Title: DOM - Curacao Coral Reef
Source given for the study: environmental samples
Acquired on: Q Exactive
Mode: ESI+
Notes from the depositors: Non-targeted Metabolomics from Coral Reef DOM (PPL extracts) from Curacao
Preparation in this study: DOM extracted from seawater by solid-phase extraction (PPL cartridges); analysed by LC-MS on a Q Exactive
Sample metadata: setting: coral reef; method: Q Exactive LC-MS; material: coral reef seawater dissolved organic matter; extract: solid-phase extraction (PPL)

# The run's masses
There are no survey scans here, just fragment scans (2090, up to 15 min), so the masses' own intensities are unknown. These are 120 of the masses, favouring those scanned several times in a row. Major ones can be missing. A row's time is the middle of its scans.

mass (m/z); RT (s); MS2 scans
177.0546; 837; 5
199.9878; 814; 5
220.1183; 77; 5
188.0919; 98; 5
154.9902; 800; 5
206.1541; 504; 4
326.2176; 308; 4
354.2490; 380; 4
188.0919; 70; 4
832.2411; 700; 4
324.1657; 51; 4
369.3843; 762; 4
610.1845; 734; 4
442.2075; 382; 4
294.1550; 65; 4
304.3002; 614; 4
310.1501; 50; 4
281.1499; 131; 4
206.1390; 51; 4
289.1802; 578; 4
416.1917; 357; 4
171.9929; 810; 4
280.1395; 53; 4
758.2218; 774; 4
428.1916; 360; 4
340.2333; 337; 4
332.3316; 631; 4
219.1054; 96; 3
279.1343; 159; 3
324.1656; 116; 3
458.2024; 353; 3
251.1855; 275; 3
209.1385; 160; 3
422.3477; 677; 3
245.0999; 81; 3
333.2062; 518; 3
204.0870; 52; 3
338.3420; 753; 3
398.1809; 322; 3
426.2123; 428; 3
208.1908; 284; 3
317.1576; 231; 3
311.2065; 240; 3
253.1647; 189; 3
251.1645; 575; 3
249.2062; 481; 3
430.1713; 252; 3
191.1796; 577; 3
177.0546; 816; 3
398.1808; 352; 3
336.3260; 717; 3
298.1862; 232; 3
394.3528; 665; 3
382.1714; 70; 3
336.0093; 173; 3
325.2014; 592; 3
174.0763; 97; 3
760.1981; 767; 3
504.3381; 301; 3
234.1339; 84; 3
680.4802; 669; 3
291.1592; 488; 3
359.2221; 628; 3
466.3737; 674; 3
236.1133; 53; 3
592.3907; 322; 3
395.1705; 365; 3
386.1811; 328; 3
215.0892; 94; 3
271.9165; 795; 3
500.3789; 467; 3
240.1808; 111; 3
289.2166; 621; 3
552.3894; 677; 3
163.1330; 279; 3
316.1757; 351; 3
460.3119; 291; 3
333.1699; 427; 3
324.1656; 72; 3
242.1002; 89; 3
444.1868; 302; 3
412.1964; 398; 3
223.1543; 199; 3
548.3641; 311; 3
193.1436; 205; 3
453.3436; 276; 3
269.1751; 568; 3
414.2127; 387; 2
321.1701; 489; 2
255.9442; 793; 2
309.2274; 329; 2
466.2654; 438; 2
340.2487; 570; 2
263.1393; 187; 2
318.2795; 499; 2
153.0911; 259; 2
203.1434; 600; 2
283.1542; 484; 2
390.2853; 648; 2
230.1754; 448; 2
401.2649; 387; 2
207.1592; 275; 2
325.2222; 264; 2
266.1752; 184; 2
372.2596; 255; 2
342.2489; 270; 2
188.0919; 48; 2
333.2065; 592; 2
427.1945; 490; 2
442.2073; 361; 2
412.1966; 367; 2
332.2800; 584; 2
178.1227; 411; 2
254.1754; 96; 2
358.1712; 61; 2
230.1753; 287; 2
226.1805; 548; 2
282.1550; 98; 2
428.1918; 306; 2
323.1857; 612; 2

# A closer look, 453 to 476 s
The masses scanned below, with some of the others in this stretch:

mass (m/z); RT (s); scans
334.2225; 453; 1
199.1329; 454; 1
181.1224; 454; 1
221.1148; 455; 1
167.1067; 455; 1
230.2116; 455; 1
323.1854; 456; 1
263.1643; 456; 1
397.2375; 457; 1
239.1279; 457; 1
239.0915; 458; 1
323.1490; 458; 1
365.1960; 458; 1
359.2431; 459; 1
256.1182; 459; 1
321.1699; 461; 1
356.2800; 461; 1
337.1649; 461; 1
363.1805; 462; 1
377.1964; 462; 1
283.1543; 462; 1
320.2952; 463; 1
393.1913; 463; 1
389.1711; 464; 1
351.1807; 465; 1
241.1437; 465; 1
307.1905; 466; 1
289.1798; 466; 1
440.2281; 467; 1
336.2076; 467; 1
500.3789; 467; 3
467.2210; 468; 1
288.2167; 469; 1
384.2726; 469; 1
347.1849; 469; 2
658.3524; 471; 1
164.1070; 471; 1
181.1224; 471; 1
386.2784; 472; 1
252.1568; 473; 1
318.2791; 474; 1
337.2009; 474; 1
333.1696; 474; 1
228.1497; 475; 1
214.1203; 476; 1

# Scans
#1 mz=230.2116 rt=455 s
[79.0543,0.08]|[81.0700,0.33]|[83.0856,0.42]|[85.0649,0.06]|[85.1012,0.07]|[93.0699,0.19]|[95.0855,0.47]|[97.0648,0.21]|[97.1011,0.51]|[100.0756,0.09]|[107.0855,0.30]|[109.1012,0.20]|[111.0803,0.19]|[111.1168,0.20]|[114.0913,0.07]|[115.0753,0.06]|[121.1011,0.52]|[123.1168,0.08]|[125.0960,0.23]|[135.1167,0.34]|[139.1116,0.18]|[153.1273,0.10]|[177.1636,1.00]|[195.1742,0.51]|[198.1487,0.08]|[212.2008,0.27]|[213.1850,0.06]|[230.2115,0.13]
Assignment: Ion formula C13H28NO2+; adduct and structure open. (p = 0.99).
Assigned peaks:
- 230.2115 = precursor
- 213.1850 = C13H25O2+ (NH3 lost)
- 212.2008 = C13H26NO+ (H2O lost)
- 195.1742 = C13H23O+ (H2O + NH3 lost)
- 177.1636 = C13H21+ (2 H2O + NH3 lost)
- 153.1273 = C10H17O+
- 135.1167 = C10H15+
- 125.0960 = C8H13O+
- 123.1168 = C9H15+
- 121.1011 = C9H13+
- 115.0753 = C6H11O2+
- 114.0913 = C6H12NO+
- 111.1168 = C8H15+
- 111.0803 = C7H11O+
- 109.1012 = C8H13+
- 107.0855 = C8H11+
- 100.0756 = C5H10NO+
- 97.1011 = C7H13+
- 97.0648 = C6H9O+
- 95.0855 = C7H11+
- 93.0699 = C7H9+
- 85.1012 = C6H13+
- 85.0649 = C5H9O+
- 83.0856 = C6H11+
- 81.0700 = C6H9+
- 79.0543 = C6H7+

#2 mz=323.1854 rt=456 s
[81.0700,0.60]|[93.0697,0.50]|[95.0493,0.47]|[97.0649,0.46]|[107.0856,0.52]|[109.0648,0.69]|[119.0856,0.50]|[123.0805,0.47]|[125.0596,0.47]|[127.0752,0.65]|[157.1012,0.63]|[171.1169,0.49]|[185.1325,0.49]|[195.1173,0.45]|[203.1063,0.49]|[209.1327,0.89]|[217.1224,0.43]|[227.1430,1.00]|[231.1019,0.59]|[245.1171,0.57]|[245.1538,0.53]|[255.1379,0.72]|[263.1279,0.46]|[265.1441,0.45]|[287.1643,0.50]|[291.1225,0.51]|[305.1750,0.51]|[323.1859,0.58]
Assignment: Ion formula C18H27O5+; adduct and structure open. (p = 1.00).
Assigned peaks:
- 323.1859 = precursor
- 305.1750 = C18H25O4+ (H2O lost)
- 287.1643 = C18H23O3+ (2 H2O lost)
- 265.1441 = C15H21O4+ (C3H6O lost)
- 263.1279 = C15H19O4+ (C3H8O lost)
- 255.1379 = C17H19O2+
- 245.1538 = C16H21O2+ (C2H6O3 lost)
- 245.1171 = C15H17O3+
- 227.1430 = C16H19O+
- 217.1224 = C14H17O2+
- 209.1327 = C16H17+
- 203.1063 = C13H15O2+
- 195.1173 = C15H15+
- 185.1325 = C14H17+
- 171.1169 = C13H15+
- 157.1012 = C12H13+
- 127.0752 = C7H11O2+
- 125.0596 = C7H9O2+
- 123.0805 = C8H11O+
- 119.0856 = C9H11+
- 109.0648 = C7H9O+
- 107.0856 = C8H11+
- 97.0649 = C6H9O+
- 95.0493 = C6H7O+
- 93.0697 = C7H9+
- 81.0700 = C6H9+

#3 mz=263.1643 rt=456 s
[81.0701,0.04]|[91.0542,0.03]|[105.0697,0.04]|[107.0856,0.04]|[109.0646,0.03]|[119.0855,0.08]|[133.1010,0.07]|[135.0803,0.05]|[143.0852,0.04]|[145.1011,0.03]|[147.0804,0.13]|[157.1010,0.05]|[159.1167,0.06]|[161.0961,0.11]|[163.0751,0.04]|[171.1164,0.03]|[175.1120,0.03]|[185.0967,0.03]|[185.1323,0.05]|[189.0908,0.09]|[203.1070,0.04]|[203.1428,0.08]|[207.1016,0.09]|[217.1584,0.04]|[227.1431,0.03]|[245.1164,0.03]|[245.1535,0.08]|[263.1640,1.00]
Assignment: Ion formula C16H23O3+; adduct and structure open. (p = 1.00).
Assigned peaks:
- 263.1640 = precursor
- 245.1535 = C16H21O2+ (H2O lost)
- 227.1431 = C16H19O+ (2 H2O lost)
- 217.1584 = C15H21O+ (CH2O2 lost)
- 207.1016 = C12H15O3+ (C4H8 lost)
- 203.1428 = C14H19O+ (C2H4O2 lost)
- 203.1070 = C13H15O2+ (C3H8O lost)
- 189.0908 = C12H13O2+ (C4H10O lost)
- 185.1323 = C14H17+ (C2H6O3 lost)
- 185.0967 = C13H13O+
- 175.1120 = C12H15O+ (C4H8O2 lost)
- 171.1164 = C13H15+ (C3H8O3 lost)
- 163.0751 = C10H11O2+
- 161.0961 = C11H13O+
- 159.1167 = C12H15+
- 157.1010 = C12H13+
- 147.0804 = C10H11O+
- 145.1011 = C11H13+
- 143.0852 = C11H11+
- 135.0803 = C9H11O+
- 133.1010 = C10H13+
- 119.0855 = C9H11+
- 109.0646 = C7H9O+
- 107.0856 = C8H11+
- 105.0697 = C8H9+
- 91.0542 = C7H7+
- 81.0701 = C6H9+

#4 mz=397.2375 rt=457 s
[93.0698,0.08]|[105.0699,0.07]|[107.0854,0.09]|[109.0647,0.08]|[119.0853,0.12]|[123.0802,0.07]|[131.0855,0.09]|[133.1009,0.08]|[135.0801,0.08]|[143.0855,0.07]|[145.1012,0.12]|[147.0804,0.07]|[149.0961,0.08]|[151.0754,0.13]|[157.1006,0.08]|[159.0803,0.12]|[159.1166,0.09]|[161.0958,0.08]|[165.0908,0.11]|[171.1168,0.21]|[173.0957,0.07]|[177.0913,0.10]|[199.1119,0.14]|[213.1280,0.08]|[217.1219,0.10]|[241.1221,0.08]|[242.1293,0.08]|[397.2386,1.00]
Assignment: Ion formula C25H33O4+; adduct and structure open. (p = 1.00).
Assigned peaks:
- 397.2386 = precursor
- 242.1293 = C16H18O2+•
- 241.1221 = C16H17O2+
- 217.1219 = C14H17O2+
- 213.1280 = C15H17O+
- 199.1119 = C14H15O+
- 177.0913 = C11H13O2+
- 173.0957 = C12H13O+
- 171.1168 = C13H15+
- 165.0908 = C10H13O2+
- 161.0958 = C11H13O+
- 159.1166 = C12H15+
- 159.0803 = C11H11O+
- 157.1006 = C12H13+
- 151.0754 = C9H11O2+
- 149.0961 = C10H13O+
- 147.0804 = C10H11O+
- 145.1012 = C11H13+
- 143.0855 = C11H11+
- 135.0801 = C9H11O+
- 133.1009 = C10H13+
- 131.0855 = C10H11+
- 123.0802 = C8H11O+
- 119.0853 = C9H11+
- 109.0647 = C7H9O+
- 107.0854 = C8H11+
- 105.0699 = C8H9+
- 93.0698 = C7H9+

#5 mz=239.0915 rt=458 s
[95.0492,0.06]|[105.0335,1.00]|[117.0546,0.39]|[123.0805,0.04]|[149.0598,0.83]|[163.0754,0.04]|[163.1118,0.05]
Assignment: Ion C12H15O5+, likely [M+H]+ of C12H14O5; structure open. (p = 0.99).
Assigned peaks:
- 163.0754 = C10H11O2+ (C2H4O3 lost)
- 149.0598 = C9H9O2+ (C3H6O3 lost)
- 123.0805 = C8H11O+
- 117.0546 = C5H9O3+
- 105.0335 = C7H5O+
- 95.0492 = C6H7O+

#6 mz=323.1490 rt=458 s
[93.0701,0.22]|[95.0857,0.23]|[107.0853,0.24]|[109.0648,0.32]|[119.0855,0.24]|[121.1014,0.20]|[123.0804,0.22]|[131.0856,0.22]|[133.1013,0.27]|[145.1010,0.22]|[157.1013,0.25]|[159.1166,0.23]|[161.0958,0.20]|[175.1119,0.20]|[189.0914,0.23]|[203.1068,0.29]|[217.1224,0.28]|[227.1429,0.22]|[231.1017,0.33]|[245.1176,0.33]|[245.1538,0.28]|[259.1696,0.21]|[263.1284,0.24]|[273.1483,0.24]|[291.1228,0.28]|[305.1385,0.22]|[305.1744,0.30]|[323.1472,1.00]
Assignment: Ion formula C17H23O6+; adduct and structure open. (p = 1.00).
Assigned peaks:
- 323.1472 = precursor
- 305.1385 = C17H21O5+ (H2O lost)
- 291.1228 = C16H19O5+ (CH4O lost)
- 263.1284 = C15H19O4+ (C2H4O2 lost)
- 245.1538 = C16H21O2+ (CH2O4 lost)
- 245.1176 = C15H17O3+ (C2H6O3 lost)
- 231.1017 = C14H15O3+ (C3H8O3 lost)
- 227.1429 = C16H19O+ (CH4O5 lost)
- 217.1224 = C14H17O2+
- 203.1068 = C13H15O2+
- 189.0914 = C12H13O2+
- 175.1119 = C12H15O+
- 161.0958 = C11H13O+
- 159.1166 = C12H15+
- 157.1013 = C12H13+
- 145.1010 = C11H13+
- 133.1013 = C10H13+
- 131.0856 = C10H11+
- 123.0804 = C8H11O+
- 121.1014 = C9H13+
- 119.0855 = C9H11+
- 109.0648 = C7H9O+
- 107.0853 = C8H11+
- 95.0857 = C7H11+
- 93.0701 = C7H9+

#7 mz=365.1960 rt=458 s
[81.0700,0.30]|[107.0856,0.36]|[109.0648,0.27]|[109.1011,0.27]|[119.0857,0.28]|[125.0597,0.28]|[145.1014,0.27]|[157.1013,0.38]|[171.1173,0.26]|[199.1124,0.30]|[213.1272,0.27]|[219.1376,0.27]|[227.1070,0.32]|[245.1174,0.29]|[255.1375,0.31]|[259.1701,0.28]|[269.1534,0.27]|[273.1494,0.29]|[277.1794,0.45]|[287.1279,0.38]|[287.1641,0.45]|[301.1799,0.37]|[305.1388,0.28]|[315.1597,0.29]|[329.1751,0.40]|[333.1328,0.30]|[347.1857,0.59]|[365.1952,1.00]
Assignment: Ion C20H29O6+, likely [M+H]+ of C20H28O6; structure open. (p = 0.83).
Assigned peaks:
- 365.1952 = precursor
- 347.1857 = C20H27O5+ (H2O lost)
- 329.1751 = C20H25O4+ (2 H2O lost)
- 315.1597 = C19H23O4+
- 305.1388 = C17H21O5+ (C3H8O lost)
- 301.1799 = C19H25O3+ (CH2O2 + H2O lost)
- 287.1641 = C18H23O3+ (C2H6O3 lost)
- 287.1279 = C17H19O4+
- 277.1794 = C17H25O3+ (C3H4O3 lost)
- 273.1494 = C17H21O3+ (C3H8O3 lost)
- 269.1534 = C18H21O2+
- 259.1701 = C17H23O2+
- 255.1375 = C17H19O2+
- 245.1174 = C15H17O3+
- 219.1376 = C14H19O2+
- 213.1272 = C15H17O+
- 199.1124 = C14H15O+
- 171.1173 = C13H15+
- 157.1013 = C12H13+
- 145.1014 = C11H13+
- 125.0597 = C7H9O2+
- 119.0857 = C9H11+
- 109.1011 = C8H13+
- 109.0648 = C7H9O+
- 107.0856 = C8H11+
- 81.0700 = C6H9+
Structure candidates for C20H28O6 [M+H]+, most likely first:
- 0.06 Plicatilisin F, CC(C)C1C(O)C(=O)C2C(=O)C3=C(C(=O)O)C(O)CCC3(C)CCC21C
- 0.04 COC(=O)C1(C)CCCC2(C)C(CCC3=CC(=O)OC3)OC(=O)CCC12
- 0.04 Penioxalicin, C=C1CC2OC(=O)C(C)C2C(C)(CC(=O)O)C1CCC(C)=C(C)C(=O)O
- 0.86 none of these

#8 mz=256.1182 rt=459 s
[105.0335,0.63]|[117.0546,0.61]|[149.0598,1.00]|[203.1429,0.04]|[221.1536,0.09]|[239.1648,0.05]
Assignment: Comes out with scan 5, and together they fit one molecule, C12H14O5, as [M+H]+ there and [M+NH4]+ here. That would make the ion C12H18NO5+.
Assigned peaks:
- 149.0598 = C9H9O2+
- 117.0546 = C5H9O3+
- 105.0335 = C7H5O+

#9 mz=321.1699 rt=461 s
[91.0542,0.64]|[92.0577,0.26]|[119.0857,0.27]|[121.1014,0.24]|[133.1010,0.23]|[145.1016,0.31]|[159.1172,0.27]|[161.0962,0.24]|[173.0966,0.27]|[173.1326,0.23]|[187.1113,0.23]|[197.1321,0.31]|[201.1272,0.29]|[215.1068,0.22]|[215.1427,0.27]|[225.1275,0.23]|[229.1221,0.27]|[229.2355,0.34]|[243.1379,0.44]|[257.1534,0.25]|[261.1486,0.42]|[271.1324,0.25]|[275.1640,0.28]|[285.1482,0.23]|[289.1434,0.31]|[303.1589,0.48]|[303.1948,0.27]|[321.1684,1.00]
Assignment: Ion formula C18H25O5+; adduct and structure open. (p = 0.99).
Assigned peaks:
- 321.1684 = precursor
- 303.1589 = C18H23O4+ (H2O lost)
- 289.1434 = C17H21O4+ (CH4O lost)
- 285.1482 = C18H21O3+ (2 H2O lost)
- 275.1640 = C17H23O3+ (CH2O2 lost)
- 271.1324 = C17H19O3+
- 261.1486 = C16H21O3+ (C2H4O2 lost)
- 257.1534 = C17H21O2+ (CH2O2 + H2O lost)
- 243.1379 = C16H19O2+ (C2H6O3 lost)
- 229.1221 = C15H17O2+ (C3H8O3 lost)
- 225.1275 = C16H17O+
- 215.1427 = C15H19O+
- 215.1068 = C14H15O2+
- 201.1272 = C14H17O+
- 197.1321 = C15H17+
- 187.1113 = C13H15O+
- 173.1326 = C13H17+
- 173.0966 = C12H13O+
- 161.0962 = C11H13O+
- 159.1172 = C12H15+
- 145.1016 = C11H13+
- 133.1010 = C10H13+
- 121.1014 = C9H13+
- 119.0857 = C9H11+
- 91.0542 = C7H7+

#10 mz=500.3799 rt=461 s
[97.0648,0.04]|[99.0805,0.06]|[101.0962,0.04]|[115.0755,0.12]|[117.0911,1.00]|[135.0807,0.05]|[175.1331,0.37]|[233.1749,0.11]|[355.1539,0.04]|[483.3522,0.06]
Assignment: [M+NH4]+ of C24H50O9, probably PPG (8), CC(O)COC(C)COC(C)COC(C)COC(C)COC(C)COC(C)COC(C)CO. (p = 0.73). Class: Organooxygen compounds.
Assigned peaks:
- 483.3522 = C24H51O9+ (NH3 lost)
- 233.1749 = C12H25O4+
- 175.1331 = C9H19O3+
- 135.0807 = C9H11O+
- 117.0911 = C6H13O2+
- 115.0755 = C6H11O2+
- 101.0962 = C6H13O+
- 99.0805 = C6H11O+
- 97.0648 = C6H9O+
Structure candidates for C24H50O9 [M+NH4]+, most likely first:
- 0.73 PPG (8), CC(O)COC(C)COC(C)COC(C)COC(C)COC(C)COC(C)COC(C)CO
- 0.05 OCCCOCCCOCCCOCCCOCCCOCCCOCCCOCCCO
- 0.04 CC(O)COC(C)COC(C)COC(C)COCC(C)OCC(C)OCC(C)OCC(C)O
- 0.18 none of these

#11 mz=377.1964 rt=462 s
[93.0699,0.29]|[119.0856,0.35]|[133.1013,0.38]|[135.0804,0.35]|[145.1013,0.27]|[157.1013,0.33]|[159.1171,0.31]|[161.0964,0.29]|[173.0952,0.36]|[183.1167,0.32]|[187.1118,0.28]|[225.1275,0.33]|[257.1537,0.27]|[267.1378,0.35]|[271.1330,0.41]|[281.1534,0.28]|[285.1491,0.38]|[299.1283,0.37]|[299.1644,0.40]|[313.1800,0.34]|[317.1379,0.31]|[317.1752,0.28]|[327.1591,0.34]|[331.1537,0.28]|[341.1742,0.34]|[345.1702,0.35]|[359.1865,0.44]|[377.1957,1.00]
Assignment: Ion formula C21H29O6+; adduct and structure open. (p = 1.00).
Assigned peaks:
- 377.1957 = precursor
- 359.1865 = C21H27O5+ (H2O lost)
- 345.1702 = C20H25O5+ (CH4O lost)
- 341.1742 = C21H25O4+ (2 H2O lost)
- 331.1537 = C19H23O5+ (C2H6O lost)
- 327.1591 = C20H23O4+
- 317.1752 = C19H25O4+ (C2H4O2 lost)
- 317.1379 = C18H21O5+ (C3H8O lost)
- 313.1800 = C20H25O3+ (CH2O2 + H2O lost)
- 299.1644 = C19H23O3+ (C2H6O3 lost)
- 299.1283 = C18H19O4+
- 285.1491 = C18H21O3+ (C3H8O3 lost)
- 281.1534 = C19H21O2+
- 271.1330 = C17H19O3+
- 267.1378 = C18H19O2+
- 257.1537 = C17H21O2+
- 225.1275 = C16H17O+
- 187.1118 = C13H15O+
- 183.1167 = C14H15+
- 173.0952 = C12H13O+
- 161.0964 = C11H13O+
- 159.1171 = C12H15+
- 157.1013 = C12H13+
- 145.1013 = C11H13+
- 135.0804 = C9H11O+
- 133.1013 = C10H13+
- 119.0856 = C9H11+
- 93.0699 = C7H9+

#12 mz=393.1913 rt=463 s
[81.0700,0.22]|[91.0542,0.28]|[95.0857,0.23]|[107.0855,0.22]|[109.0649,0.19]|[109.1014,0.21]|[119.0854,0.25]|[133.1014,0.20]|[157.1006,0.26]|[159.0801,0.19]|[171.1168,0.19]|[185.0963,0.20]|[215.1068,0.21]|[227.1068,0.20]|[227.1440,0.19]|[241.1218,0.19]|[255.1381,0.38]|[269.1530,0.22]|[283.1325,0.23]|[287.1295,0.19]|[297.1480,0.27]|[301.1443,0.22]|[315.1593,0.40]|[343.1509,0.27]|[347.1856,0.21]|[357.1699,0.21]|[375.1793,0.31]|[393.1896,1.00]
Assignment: Ion C21H29O7+, likely [M+H]+ of C21H28O7; structure open. (p = 0.74).
Assigned peaks:
- 393.1896 = precursor
- 375.1793 = C21H27O6+ (H2O lost)
- 357.1699 = C21H25O5+ (2 H2O lost)
- 347.1856 = C20H27O5+ (CH2O2 lost)
- 315.1593 = C19H23O4+ (C2H6O3 lost)
- 301.1443 = C18H21O4+ (C3H8O3 lost)
- 297.1480 = C19H21O3+
- 283.1325 = C18H19O3+
- 269.1530 = C18H21O2+
- 255.1381 = C17H19O2+
- 241.1218 = C16H17O2+
- 227.1440 = C16H19O+
- 227.1068 = C15H15O2+
- 215.1068 = C14H15O2+
- 185.0963 = C13H13O+
- 171.1168 = C13H15+
- 159.0801 = C11H11O+
- 157.1006 = C12H13+
- 133.1014 = C10H13+
- 119.0854 = C9H11+
- 109.1014 = C8H13+
- 109.0649 = C7H9O+
- 107.0855 = C8H11+
- 95.0857 = C7H11+
- 91.0542 = C7H7+
- 81.0700 = C6H9+

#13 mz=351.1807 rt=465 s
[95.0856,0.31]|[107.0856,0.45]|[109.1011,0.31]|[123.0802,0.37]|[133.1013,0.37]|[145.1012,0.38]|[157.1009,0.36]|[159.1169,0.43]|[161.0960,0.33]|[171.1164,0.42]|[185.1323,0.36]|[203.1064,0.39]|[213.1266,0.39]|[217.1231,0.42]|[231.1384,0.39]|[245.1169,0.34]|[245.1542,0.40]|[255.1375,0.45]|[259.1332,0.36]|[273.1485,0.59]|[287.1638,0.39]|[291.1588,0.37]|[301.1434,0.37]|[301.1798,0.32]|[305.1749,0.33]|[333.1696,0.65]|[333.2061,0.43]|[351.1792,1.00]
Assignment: Ion C19H27O6+, likely [M+H]+ of C19H26O6; structure open. (p = 0.87).
Assigned peaks:
- 351.1792 = precursor
- 333.1696 = C19H25O5+ (H2O lost)
- 305.1749 = C18H25O4+ (CH2O2 lost)
- 301.1434 = C18H21O4+
- 291.1588 = C17H23O4+ (C2H4O2 lost)
- 287.1638 = C18H23O3+ (CH2O2 + H2O lost)
- 273.1485 = C17H21O3+ (C2H6O3 lost)
- 259.1332 = C16H19O3+ (C3H8O3 lost)
- 255.1375 = C17H19O2+
- 245.1542 = C16H21O2+
- 245.1169 = C15H17O3+
- 231.1384 = C15H19O2+
- 217.1231 = C14H17O2+
- 213.1266 = C15H17O+
- 203.1064 = C13H15O2+
- 185.1323 = C14H17+
- 171.1164 = C13H15+
- 161.0960 = C11H13O+
- 159.1169 = C12H15+
- 157.1009 = C12H13+
- 145.1012 = C11H13+
- 133.1013 = C10H13+
- 123.0802 = C8H11O+
- 109.1011 = C8H13+
- 107.0856 = C8H11+
- 95.0856 = C7H11+

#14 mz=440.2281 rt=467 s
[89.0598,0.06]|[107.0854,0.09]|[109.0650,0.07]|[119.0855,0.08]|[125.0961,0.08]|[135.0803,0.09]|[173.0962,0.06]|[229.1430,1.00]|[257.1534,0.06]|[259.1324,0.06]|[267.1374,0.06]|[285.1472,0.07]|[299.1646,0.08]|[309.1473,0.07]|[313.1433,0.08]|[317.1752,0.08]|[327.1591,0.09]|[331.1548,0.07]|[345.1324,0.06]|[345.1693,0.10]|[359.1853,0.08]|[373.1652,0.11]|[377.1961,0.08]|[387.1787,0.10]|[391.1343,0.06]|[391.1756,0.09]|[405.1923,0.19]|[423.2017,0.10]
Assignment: Ion C22H34NO8+, likely [M+NH4]+ of C22H30O8; structure open. (p = 0.72).
Assigned peaks:
- 423.2017 = C22H31O8+ (NH3 lost)
- 405.1923 = C22H29O7+ (H2O + NH3 lost)
- 391.1756 = C21H27O7+
- 377.1961 = C21H29O6+ (CH5NO2 lost)
- 373.1652 = C21H25O6+
- 359.1853 = C21H27O5+
- 345.1693 = C20H25O5+
- 345.1324 = C19H21O6+
- 331.1548 = C19H23O5+
- 327.1591 = C20H23O4+
- 317.1752 = C19H25O4+
- 313.1433 = C19H21O4+
- 299.1646 = C19H23O3+
- 259.1324 = C16H19O3+
- 257.1534 = C17H21O2+
- 229.1430 = C12H21O4+
- 173.0962 = C12H13O+
- 135.0803 = C9H11O+
- 125.0961 = C8H13O+
- 119.0855 = C9H11+
- 109.0650 = C7H9O+
- 107.0854 = C8H11+
- 89.0598 = C4H9O2+

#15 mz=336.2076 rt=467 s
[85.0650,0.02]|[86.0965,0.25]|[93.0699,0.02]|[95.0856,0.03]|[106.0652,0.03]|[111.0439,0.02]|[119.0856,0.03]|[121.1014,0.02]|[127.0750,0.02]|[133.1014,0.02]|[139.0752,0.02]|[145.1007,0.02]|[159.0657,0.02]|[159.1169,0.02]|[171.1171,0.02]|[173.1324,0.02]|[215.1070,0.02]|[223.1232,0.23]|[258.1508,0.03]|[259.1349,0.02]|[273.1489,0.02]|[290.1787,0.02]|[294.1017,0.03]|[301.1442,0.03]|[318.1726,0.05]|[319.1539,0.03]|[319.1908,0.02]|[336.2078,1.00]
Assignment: Best ion formula, uncertain: C21H26N3O+. (p = 0.59).
Assigned peaks:
- 336.2078 = precursor
- 318.1726 = C21H22N2O+•
- 223.1232 = C15H15N2+
- 173.1324 = C13H17+
- 171.1171 = C13H15+
- 159.1169 = C12H15+
- 145.1007 = C11H13+
- 133.1014 = C10H13+
- 121.1014 = C9H13+
- 119.0856 = C9H11+
- 106.0652 = C7H8N+
- 95.0856 = C7H11+
- 93.0699 = C7H9+
- 86.0965 = C5H12N+
- 85.0650 = C5H9O+
Structure candidates for C21H25N3O [M+H]+, most likely first:
- 0.13 2-[(9-ethylcarbazol-2-yl)amino]-1-piperidin-1-ylethanone, CCn1c2ccccc2c2ccc(NCC(=O)N3CCCCC3)cc21
- 0.87 none of these

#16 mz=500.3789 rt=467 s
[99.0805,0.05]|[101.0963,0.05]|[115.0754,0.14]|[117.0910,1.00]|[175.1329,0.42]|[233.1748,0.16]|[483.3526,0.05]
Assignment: [M+NH4]+ of C24H50O9, probably PPG (8), CC(O)COC(C)COC(C)COC(C)COC(C)COC(C)COC(C)COC(C)CO. (p = 0.77). Class: Organooxygen compounds.
Assigned peaks:
- 483.3526 = C24H51O9+ (NH3 lost)
- 233.1748 = C12H25O4+
- 175.1329 = C9H19O3+
- 117.0910 = C6H13O2+
- 115.0754 = C6H11O2+
- 101.0963 = C6H13O+
- 99.0805 = C6H11O+
Structure candidates for C24H50O9 [M+NH4]+, most likely first:
- 0.77 PPG (8), CC(O)COC(C)COC(C)COC(C)COC(C)COC(C)COC(C)COC(C)CO
- 0.05 OCCCOCCCOCCCOCCCOCCCOCCCOCCCOCCCO
- 0.04 CC(O)COC(C)COC(C)COC(C)COCC(C)OCC(C)OCC(C)OCC(C)O
- 0.14 none of these

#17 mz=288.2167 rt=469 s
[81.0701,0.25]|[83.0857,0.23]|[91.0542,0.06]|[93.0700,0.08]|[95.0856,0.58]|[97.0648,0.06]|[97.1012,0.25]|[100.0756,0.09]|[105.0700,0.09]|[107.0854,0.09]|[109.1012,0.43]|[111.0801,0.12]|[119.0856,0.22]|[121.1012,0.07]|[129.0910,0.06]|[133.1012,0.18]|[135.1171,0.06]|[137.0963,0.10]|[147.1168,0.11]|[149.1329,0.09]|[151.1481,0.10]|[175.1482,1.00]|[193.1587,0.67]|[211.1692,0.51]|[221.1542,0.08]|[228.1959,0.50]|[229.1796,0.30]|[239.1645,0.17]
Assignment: Ion formula C15H30NO4+; adduct and structure open. (p = 1.00).
Assigned peaks:
- 239.1645 = C14H23O3+
- 229.1796 = C13H25O3+ (C2H5NO lost)
- 228.1959 = C13H26NO2+ (C2H4O2 lost)
- 221.1542 = C14H21O2+
- 211.1692 = C13H23O2+ (C2H7NO2 lost)
- 193.1587 = C13H21O+
- 175.1482 = C13H19+
- 151.1481 = C11H19+
- 149.1329 = C11H17+
- 147.1168 = C11H15+
- 137.0963 = C9H13O+
- 135.1171 = C10H15+
- 133.1012 = C10H13+
- 129.0910 = C7H13O2+
- 121.1012 = C9H13+
- 119.0856 = C9H11+
- 111.0801 = C7H11O+
- 109.1012 = C8H13+
- 107.0854 = C8H11+
- 105.0700 = C8H9+
- 97.1012 = C7H13+
- 97.0648 = C6H9O+
- 95.0856 = C7H11+
- 93.0700 = C7H9+
- 91.0542 = C7H7+
- 83.0857 = C6H11+
- 81.0701 = C6H9+

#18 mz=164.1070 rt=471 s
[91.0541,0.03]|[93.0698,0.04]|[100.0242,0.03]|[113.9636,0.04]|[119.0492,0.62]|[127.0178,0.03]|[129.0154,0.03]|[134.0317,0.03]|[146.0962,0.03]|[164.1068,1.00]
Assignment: Ion formula C10H14NO+; adduct and structure open. (p = 1.00).
Assigned peaks:
- 164.1068 = precursor
- 146.0962 = C10H12N+ (H2O lost)
- 119.0492 = C8H7O+ (C2H7N lost)
- 93.0698 = C7H9+ (C3H5NO lost)
- 91.0541 = C7H7+ (C3H7NO lost)

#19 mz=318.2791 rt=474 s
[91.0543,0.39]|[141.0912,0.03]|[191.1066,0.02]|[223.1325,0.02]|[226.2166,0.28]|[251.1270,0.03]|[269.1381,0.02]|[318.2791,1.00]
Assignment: Ion C21H36NO+, likely [M]+ of C21H36NO; structure open. (p = 0.90).
Assigned peaks:
- 318.2791 = precursor
- 226.2166 = C14H28NO+ (C7H8 lost)
- 91.0543 = C7H7+
Structure candidates for C21H36NO [M]+, most likely first:
- 0.18 CC(=O)CCCCCCCCCC[N+](C)(C)Cc1ccccc1 (in silico)
- 0.82 none of these

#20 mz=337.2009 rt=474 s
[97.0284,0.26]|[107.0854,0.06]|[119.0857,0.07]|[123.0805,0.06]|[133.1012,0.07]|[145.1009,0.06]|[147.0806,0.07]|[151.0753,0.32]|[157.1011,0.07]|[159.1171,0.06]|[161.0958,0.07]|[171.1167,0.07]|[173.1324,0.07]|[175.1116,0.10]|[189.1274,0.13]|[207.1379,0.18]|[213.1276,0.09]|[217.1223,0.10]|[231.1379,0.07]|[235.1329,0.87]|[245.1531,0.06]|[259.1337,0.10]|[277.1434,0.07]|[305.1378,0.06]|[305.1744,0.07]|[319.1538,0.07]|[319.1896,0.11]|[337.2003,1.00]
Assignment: Ion formula C19H29O5+; adduct and structure open. (p = 1.00).
Assigned peaks:
- 337.2003 = precursor
- 319.1896 = C19H27O4+ (H2O lost)
- 305.1744 = C18H25O4+ (CH4O lost)
- 277.1434 = C16H21O4+ (C3H8O lost)
- 259.1337 = C16H19O3+
- 245.1531 = C16H21O2+ (C3H8O3 lost)
- 235.1329 = C14H19O3+
- 231.1379 = C15H19O2+
- 217.1223 = C14H17O2+
- 207.1379 = C13H19O2+
- 189.1274 = C13H17O+
- 175.1116 = C12H15O+
- 173.1324 = C13H17+
- 171.1167 = C13H15+
- 161.0958 = C11H13O+
- 159.1171 = C12H15+
- 157.1011 = C12H13+
- 151.0753 = C9H11O2+
- 147.0806 = C10H11O+
- 145.1009 = C11H13+
- 133.1012 = C10H13+
- 123.0805 = C8H11O+
- 119.0857 = C9H11+
- 107.0854 = C8H11+
- 97.0284 = C5H5O2+

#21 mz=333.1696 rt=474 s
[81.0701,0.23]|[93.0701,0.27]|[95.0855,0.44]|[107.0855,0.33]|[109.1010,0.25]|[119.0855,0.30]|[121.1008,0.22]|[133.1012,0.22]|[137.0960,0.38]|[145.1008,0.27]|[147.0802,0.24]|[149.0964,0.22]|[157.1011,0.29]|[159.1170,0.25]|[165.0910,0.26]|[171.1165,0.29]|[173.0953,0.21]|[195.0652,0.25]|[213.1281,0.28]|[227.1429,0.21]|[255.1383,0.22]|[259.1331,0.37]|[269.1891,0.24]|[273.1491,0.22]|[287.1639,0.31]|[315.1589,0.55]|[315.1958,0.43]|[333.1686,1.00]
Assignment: Ion formula C19H25O5+; adduct and structure open. (p = 0.99).
Assigned peaks:
- 333.1686 = precursor
- 315.1589 = C19H23O4+ (H2O lost)
- 287.1639 = C18H23O3+ (CH2O2 lost)
- 273.1491 = C17H21O3+ (C2H4O2 lost)
- 259.1331 = C16H19O3+ (C3H6O2 lost)
- 255.1383 = C17H19O2+ (C2H6O3 lost)
- 227.1429 = C16H19O+
- 213.1281 = C15H17O+
- 195.0652 = C10H11O4+
- 173.0953 = C12H13O+
- 171.1165 = C13H15+
- 165.0910 = C10H13O2+
- 159.1170 = C12H15+
- 157.1011 = C12H13+
- 149.0964 = C10H13O+
- 147.0802 = C10H11O+
- 145.1008 = C11H13+
- 137.0960 = C9H13O+
- 133.1012 = C10H13+
- 121.1008 = C9H13+
- 119.0855 = C9H11+
- 109.1010 = C8H13+
- 107.0855 = C8H11+
- 95.0855 = C7H11+
- 93.0701 = C7H9+
- 81.0701 = C6H9+

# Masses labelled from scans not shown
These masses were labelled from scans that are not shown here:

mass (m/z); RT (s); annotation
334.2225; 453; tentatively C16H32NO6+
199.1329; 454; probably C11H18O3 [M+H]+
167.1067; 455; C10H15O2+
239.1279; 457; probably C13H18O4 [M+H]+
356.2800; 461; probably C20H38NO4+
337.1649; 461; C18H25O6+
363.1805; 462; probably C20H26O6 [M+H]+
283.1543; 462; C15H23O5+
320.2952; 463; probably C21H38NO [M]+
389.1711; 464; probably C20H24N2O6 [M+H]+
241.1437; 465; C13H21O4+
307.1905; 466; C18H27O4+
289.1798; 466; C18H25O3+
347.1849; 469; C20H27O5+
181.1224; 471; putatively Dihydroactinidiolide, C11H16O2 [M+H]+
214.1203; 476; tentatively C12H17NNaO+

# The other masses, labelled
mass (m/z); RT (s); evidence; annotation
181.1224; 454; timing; probably [M+H-H2O]+ of the molecule that gives 199.1329 (C11H18O3)
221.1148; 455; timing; probably [M+Na]+ of the molecule that gives 199.1329 (C11H18O3)
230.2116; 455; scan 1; C13H28NO2+
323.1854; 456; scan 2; C18H27O5+
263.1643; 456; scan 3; C16H23O3+
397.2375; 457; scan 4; C25H33O4+
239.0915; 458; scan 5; probably C12H14O5 [M+H]+
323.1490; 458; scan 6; C17H23O6+
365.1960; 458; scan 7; probably C20H28O6 [M+H]+
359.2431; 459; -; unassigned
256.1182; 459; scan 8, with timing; probably [M+NH4]+ of the molecule that gives 239.0915 (C12H14O5)
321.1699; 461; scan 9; C18H25O5+
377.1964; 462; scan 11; C21H29O6+
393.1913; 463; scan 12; probably C21H28O7 [M+H]+
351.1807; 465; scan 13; probably C19H26O6 [M+H]+
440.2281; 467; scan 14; probably C22H30O8 [M+NH4]+
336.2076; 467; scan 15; tentatively C21H26N3O+
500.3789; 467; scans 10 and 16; likely PPG (8), C24H50O9 [M+NH4]+, usually a lab contaminant
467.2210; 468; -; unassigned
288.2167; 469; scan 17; C15H30NO4+
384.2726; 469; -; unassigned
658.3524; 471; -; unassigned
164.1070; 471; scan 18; C10H14NO+
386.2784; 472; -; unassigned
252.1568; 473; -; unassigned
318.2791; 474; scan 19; probably C21H36NO [M]+
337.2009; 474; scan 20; C19H29O5+
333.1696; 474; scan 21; C19H25O5+
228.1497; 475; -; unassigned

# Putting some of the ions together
- At 454 s, 3 masses probably come from one molecule, C11H18O3: 199.1329 [M+H]+, 221.1148 [M+Na]+ and 181.1224 [M+H-H2O]+.
- At 458 s, 2 masses probably come from one molecule, C12H14O5: 239.0915 [M+H]+ and 256.1182 [M+NH4]+.